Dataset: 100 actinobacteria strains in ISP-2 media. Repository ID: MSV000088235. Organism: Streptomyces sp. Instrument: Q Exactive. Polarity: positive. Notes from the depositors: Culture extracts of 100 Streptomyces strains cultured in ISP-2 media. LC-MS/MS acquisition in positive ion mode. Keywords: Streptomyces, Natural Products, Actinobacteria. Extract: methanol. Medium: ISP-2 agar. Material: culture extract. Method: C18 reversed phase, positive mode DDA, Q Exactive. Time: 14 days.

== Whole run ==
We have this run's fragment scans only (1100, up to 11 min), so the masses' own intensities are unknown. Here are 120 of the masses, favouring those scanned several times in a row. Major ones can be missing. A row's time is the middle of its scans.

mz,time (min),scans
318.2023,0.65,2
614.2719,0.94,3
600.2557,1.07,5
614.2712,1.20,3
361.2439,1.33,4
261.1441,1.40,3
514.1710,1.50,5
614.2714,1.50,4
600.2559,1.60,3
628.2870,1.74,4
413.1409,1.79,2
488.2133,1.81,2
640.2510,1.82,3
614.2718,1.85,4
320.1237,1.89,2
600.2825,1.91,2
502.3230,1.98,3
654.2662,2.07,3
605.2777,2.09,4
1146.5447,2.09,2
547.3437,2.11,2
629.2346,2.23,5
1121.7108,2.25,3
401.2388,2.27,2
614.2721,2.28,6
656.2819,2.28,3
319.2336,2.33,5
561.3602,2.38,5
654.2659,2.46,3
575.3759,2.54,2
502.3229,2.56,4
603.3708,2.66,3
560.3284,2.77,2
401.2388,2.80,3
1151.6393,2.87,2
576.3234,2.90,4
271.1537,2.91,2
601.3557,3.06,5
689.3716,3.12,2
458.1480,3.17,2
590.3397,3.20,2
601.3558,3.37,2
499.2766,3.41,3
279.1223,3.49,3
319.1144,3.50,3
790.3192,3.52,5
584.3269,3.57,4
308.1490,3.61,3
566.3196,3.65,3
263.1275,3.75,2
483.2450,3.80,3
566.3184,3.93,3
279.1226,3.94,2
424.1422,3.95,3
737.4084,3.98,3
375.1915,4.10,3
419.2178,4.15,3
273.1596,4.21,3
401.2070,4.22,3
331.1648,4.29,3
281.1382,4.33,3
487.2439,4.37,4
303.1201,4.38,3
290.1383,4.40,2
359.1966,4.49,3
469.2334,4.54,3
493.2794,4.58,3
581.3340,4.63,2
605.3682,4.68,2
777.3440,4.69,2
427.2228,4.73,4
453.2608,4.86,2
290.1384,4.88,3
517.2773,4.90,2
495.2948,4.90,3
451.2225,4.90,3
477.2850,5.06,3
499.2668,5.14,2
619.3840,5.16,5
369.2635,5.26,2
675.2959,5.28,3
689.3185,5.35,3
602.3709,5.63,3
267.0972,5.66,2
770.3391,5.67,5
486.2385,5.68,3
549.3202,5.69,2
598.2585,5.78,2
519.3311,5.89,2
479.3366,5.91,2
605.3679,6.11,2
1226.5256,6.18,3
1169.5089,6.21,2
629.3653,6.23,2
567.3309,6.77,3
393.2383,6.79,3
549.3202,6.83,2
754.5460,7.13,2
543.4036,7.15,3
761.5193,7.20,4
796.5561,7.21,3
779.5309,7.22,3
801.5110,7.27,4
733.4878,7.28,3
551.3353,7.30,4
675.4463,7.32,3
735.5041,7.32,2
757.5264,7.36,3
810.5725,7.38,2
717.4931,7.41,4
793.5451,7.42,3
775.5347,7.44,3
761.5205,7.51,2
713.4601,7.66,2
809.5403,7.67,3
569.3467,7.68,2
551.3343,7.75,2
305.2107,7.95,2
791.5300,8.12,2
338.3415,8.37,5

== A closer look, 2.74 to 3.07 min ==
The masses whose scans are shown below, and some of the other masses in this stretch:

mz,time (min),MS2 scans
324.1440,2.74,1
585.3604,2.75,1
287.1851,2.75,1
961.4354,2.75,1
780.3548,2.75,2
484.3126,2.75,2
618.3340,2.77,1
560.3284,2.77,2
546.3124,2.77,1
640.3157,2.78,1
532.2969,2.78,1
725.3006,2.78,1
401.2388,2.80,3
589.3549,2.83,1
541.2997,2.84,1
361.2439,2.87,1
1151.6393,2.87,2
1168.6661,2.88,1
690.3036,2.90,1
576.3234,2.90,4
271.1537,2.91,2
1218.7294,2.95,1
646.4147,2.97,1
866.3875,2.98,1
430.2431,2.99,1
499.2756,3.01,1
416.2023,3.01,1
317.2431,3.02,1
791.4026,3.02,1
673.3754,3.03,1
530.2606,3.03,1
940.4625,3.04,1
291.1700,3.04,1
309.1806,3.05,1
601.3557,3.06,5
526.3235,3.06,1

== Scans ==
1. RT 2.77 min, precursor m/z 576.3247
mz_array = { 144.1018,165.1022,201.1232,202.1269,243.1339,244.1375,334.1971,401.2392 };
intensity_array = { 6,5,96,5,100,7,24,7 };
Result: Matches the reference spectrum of MFO-1. Formula C25H45N5O10, ion [M+H]+, structure CC(=O)N(O)CCCCCN=C(O)CCC(=O)N(O)CCCCCN=C(O)CCC(=O)N(O)CCCCC(=O)O. Compound class: Fatty Acyls.
Fragment ions:
- 144.1018 C7H14NO2+
- 165.1022 C9H13N2O+
- 201.1232 C9H17N2O3+
- 243.1339 C11H19N2O4+
- 334.1971 C14H28N3O6+

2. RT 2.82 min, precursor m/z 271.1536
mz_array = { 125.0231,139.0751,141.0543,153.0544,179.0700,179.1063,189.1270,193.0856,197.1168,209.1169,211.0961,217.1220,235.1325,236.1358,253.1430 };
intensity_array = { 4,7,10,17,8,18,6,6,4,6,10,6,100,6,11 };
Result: Composition C14H23O5+; not identified further.
Fragment ions:
- 125.0231 C6H5O3+
- 139.0751 C8H11O2+
- 141.0543 C7H9O3+
- 153.0544 C8H9O3+
- 179.1063 C11H15O2+
- 189.1270 C13H17O+
- 193.0856 C11H13O3+
- 197.1168 C11H17O3+
- 209.1169 C12H17O3+
- 211.0961 C11H15O4+
- 217.1220 C14H17O2+
- 235.1325 C14H19O3+
- 253.1430 C14H21O4+

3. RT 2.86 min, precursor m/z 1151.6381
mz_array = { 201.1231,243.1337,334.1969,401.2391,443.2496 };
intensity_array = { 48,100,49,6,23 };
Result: Elutes with scan 1, and together they fit one molecule, C25H45N5O10, as [M+H]+ there and [2M+H]+ here. [2M+H]+ of C25H45N5O10; best candidate, uncertain: MFO-1, CC(=O)N(O)CCCCCNC(=O)CCC(=O)N(O)CCCCCNC(=O)CCC(=O)N(O)CCCCC(=O)O. Class: Fatty Acyls. Another ion of the same compound would help confirm this.
Fragment ions:
- 201.1231 C9H17N2O3+
- 243.1337 C11H19N2O4+
- 334.1969 C14H28N3O6+

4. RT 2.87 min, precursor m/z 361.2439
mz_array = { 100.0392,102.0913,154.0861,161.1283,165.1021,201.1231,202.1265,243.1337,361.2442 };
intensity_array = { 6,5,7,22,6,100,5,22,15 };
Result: [M+H]+ of C16H32N4O5; best candidate, uncertain: CC(=O)N(O)CCCCCNC(=O)CCC(=O)N(O)CCCCCN. Class: Fatty Acyls.
Possible structures for C16H32N4O5 [M+H]+ (probability):
- CC(=O)N(O)CCCCCNC(=O)CCC(=O)N(O)CCCCCN (0.52)
- none of these (0.48)
Fragment ions:
- 100.0392 C4H6NO2+
- 102.0913 C5H12NO+
- 154.0861 C8H12NO2+
- 161.1283 C7H17N2O2+
- 165.1021 C9H13N2O+
- 201.1231 C9H17N2O3+
- 243.1337 C11H19N2O4+
- 361.2442 C16H33N4O5+ precursor

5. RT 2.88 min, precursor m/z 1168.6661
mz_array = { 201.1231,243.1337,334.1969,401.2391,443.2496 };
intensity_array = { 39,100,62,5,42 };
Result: Elutes with scan 1, and the two masses fit one molecule, C25H45N5O10, as [M+H]+ there and [2M+NH4]+ here. [2M+NH4]+ of C25H45N5O10; best candidate, uncertain: MFO-1, CC(=O)N(O)CCCCCNC(=O)CCC(=O)N(O)CCCCCNC(=O)CCC(=O)N(O)CCCCC(=O)O. Another ion of the same compound would help confirm this.
Fragment ions:
- 201.1231 C9H17N2O3+
- 243.1337 C11H19N2O4+
- 334.1969 C14H28N3O6+

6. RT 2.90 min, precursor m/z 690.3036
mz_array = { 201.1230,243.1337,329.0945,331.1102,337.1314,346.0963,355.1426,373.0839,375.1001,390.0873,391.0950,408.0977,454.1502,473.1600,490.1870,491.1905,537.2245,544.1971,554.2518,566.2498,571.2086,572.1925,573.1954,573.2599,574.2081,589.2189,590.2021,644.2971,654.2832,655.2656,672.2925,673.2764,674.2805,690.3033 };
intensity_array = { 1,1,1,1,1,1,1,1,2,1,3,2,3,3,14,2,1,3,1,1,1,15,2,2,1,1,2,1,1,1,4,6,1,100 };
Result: Precursor loses NH3 to 673.2764, H2O to 672.2925.

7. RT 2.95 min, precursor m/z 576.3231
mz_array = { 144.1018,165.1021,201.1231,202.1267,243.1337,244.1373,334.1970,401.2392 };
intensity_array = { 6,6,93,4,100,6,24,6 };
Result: [M+H]+, C25H45N5O10, CC(=O)N(O)CCCCCN=C(O)CCC(=O)N(O)CCCCCN=C(O)CCC(=O)N(O)CCCCC(=O)O, MFO-1 [level 2].
Fragment ions:
- 144.1018 C7H14NO2+
- 165.1021 C9H13N2O+
- 201.1231 C9H17N2O3+
- 243.1337 C11H19N2O4+
- 334.1970 C14H28N3O6+

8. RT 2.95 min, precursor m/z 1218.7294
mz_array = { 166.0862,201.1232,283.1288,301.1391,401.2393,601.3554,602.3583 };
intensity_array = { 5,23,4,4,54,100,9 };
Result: Composition C54H100N13O18+; not identified further. Another ion of the same compound would help confirm this. Some main peaks are unassigned, so the spectrum may be mixed.

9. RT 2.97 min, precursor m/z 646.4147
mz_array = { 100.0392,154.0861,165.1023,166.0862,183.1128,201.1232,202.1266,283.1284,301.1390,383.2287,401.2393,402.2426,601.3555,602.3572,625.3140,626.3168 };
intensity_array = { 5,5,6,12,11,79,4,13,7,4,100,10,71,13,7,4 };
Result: Likely formula C29H55N7O9 ([M+H]+, ion C29H56N7O9+).
Fragment ions:
- 100.0392 C4H6NO2+
- 154.0861 C8H12NO2+
- 165.1023 C9H13N2O+
- 166.0862 C9H12NO2+
- 183.1128 C9H15N2O2+
- 201.1232 C9H17N2O3+
- 283.1284 C13H19N2O5+
- 301.1390 C13H21N2O6+
- 401.2393 C18H33N4O6+
- 601.3555 C27H49N6O9+

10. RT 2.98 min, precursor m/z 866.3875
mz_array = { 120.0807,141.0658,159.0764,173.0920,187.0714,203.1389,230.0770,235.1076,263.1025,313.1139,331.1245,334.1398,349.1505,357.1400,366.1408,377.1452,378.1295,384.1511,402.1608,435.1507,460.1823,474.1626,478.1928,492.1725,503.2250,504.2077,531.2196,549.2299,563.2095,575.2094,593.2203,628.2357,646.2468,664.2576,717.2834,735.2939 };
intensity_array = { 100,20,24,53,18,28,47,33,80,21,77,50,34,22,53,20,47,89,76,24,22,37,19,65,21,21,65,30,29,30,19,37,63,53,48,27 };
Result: Low-mass fragments fit 173.0920 C7H13N2O3+, 159.0764 C6H11N2O3+, 141.0658 C6H9N2O2+, 120.0807 C8H10N+. Possible markers: 120.0807 (phenylalanine immonium).

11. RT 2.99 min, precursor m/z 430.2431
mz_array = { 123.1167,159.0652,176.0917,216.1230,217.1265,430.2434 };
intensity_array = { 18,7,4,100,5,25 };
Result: [M+H]+ of C21H35NO8, probably COC(=O)CCC(=O)OCCN1C(C)(C)CC(OC(=O)CCC(=O)OC)CC1(C)C. Class: Carboxylic acids and derivatives.
Possible structures for C21H35NO8 [M+H]+ (probability):
- COC(=O)CCC(=O)OCCN1C(C)(C)CC(OC(=O)CCC(=O)OC)CC1(C)C (0.77)
- none of these (0.23)
Fragment ions:
- 123.1167 C9H15+
- 159.0652 C7H11O4+
- 176.0917 C7H14NO4+
- 216.1230 C10H18NO4+
- 430.2434 C21H36NO8+ precursor

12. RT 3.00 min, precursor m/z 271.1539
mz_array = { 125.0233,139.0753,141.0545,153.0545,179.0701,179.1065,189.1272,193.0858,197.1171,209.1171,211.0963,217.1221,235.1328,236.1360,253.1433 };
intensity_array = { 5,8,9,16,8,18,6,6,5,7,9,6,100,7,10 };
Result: Composition C14H23O5+; not identified further.
Fragment ions:
- 125.0233 C6H5O3+
- 139.0753 C8H11O2+
- 141.0545 C7H9O3+
- 153.0545 C8H9O3+
- 179.1065 C11H15O2+
- 189.1272 C13H17O+
- 193.0858 C11H13O3+
- 197.1171 C11H17O3+
- 209.1171 C12H17O3+
- 211.0963 C11H15O4+
- 217.1221 C14H17O2+
- 235.1328 C14H19O3+
- 253.1433 C14H21O4+

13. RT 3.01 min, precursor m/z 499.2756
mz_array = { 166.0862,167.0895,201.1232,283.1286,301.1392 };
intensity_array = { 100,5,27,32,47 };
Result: Tentative composition C23H39N4O8+.
Fragment ions:
- 166.0862 C9H12NO2+
- 201.1232 C9H17N2O3+
- 283.1286 C13H19N2O5+
- 301.1392 C13H21N2O6+

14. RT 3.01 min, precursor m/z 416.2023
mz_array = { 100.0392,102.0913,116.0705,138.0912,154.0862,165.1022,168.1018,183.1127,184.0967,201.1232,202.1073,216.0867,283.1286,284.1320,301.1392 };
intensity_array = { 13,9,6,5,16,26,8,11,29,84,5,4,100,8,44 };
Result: Likely formula C18H29N3O8 ([M+H]+, ion C18H30N3O8+).
Fragment ions:
- 100.0392 C4H6NO2+
- 102.0913 C5H12NO+
- 116.0705 C5H10NO2+
- 138.0912 C8H12NO+
- 154.0862 C8H12NO2+
- 165.1022 C9H13N2O+
- 168.1018 C9H14NO2+
- 183.1127 C9H15N2O2+
- 184.0967 C9H14NO3+
- 201.1232 C9H17N2O3+
- 202.1073 C9H16NO4+
- 216.0867 C9H14NO5+
- 283.1286 C13H19N2O5+
- 301.1392 C13H21N2O6+

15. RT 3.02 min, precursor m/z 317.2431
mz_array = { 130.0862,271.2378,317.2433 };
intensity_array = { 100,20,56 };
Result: Likely formula C16H32N2O4 ([M+H]+, ion C16H33N2O4+). Class: Carboxylic acids and derivatives.
Possible structures for C16H32N2O4 [M+H]+ (probability):
- CCCCCCCCC(NC(CCCCN)C(=O)O)C(=O)O (in silico) (0.10)
- CCCCCCCCC(NCCCCC(N)C(=O)O)C(=O)O (in silico) (0.06)
- none of these (0.84)
Fragment ions:
- 130.0862 C6H12NO2+
- 271.2378 C15H31N2O2+
- 317.2433 C16H33N2O4+ precursor

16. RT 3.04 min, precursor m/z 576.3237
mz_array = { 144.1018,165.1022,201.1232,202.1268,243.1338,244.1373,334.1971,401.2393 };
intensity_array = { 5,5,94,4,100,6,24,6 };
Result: [M+H]+, C25H45N5O10, CC(=O)N(O)CCCCCN=C(O)CCC(=O)N(O)CCCCCN=C(O)CCC(=O)N(O)CCCCC(=O)O, MFO-1 [level 2].
Fragment ions:
- 144.1018 C7H14NO2+
- 165.1022 C9H13N2O+
- 201.1232 C9H17N2O3+
- 243.1338 C11H19N2O4+
- 334.1971 C14H28N3O6+

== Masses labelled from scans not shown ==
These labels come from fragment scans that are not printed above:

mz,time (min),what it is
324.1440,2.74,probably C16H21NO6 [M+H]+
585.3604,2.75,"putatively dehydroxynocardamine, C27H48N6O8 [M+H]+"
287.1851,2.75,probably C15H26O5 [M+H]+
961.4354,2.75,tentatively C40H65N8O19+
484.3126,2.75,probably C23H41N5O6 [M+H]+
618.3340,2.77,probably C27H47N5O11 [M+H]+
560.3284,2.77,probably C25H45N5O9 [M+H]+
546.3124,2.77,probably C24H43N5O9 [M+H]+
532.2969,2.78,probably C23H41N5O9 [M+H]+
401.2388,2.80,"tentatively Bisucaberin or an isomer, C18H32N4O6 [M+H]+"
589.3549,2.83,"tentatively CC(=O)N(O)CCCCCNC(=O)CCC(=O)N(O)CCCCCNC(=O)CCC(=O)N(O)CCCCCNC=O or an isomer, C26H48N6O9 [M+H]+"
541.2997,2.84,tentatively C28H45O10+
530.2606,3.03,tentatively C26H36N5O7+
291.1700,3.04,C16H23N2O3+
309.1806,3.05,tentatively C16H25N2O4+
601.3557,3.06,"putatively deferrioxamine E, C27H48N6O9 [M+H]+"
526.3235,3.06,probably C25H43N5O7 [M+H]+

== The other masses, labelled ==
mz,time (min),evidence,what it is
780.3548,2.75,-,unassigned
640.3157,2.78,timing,probably [M+Na]+ of the molecule that gives 618.3340 (C27H47N5O11)
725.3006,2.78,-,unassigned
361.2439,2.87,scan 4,"tentatively CC(=O)N(O)CCCCCNC(=O)CCC(=O)N(O)CCCCCN, C16H32N4O5 [M+H]+"
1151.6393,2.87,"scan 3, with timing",probably [2M+H]+ of the molecule that gives 576.3234 (putatively MFO-1)
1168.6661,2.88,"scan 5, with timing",probably [2M+NH4]+ of the molecule that gives 576.3234 (putatively MFO-1)
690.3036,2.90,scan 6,unassigned
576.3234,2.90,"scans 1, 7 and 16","putatively MFO-1, C25H45N5O10 [M+H]+"
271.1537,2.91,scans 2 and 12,C14H23O5+
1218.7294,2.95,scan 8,probably C54H100N13O18+ (the spectrum may be mixed)
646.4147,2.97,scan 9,probably C29H55N7O9 [M+H]+
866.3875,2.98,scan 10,unassigned
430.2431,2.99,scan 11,"likely COC(=O)CCC(=O)OCCN1C(C)(C)CC(OC(=O)CCC(=O)OC)CC1(C)C, C21H35NO8 [M+H]+, usually a lab contaminant"
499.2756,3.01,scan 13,tentatively C23H39N4O8+
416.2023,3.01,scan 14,probably C18H29N3O8 [M+H]+
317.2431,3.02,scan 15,probably C16H32N2O4 [M+H]+
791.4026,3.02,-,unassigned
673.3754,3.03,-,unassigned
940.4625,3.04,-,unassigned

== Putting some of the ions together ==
- At 2.77 min, 2 masses probably come from one molecule, C27H47N5O11: 618.3340 [M+H]+ and 640.3157 [M+Na]+.
- At 2.90 min, 3 masses probably come from one molecule, putatively MFO-1 (C25H45N5O10): 576.3234 [M+H]+, 1151.6393 [2M+H]+ and 1168.6661 [2M+NH4]+.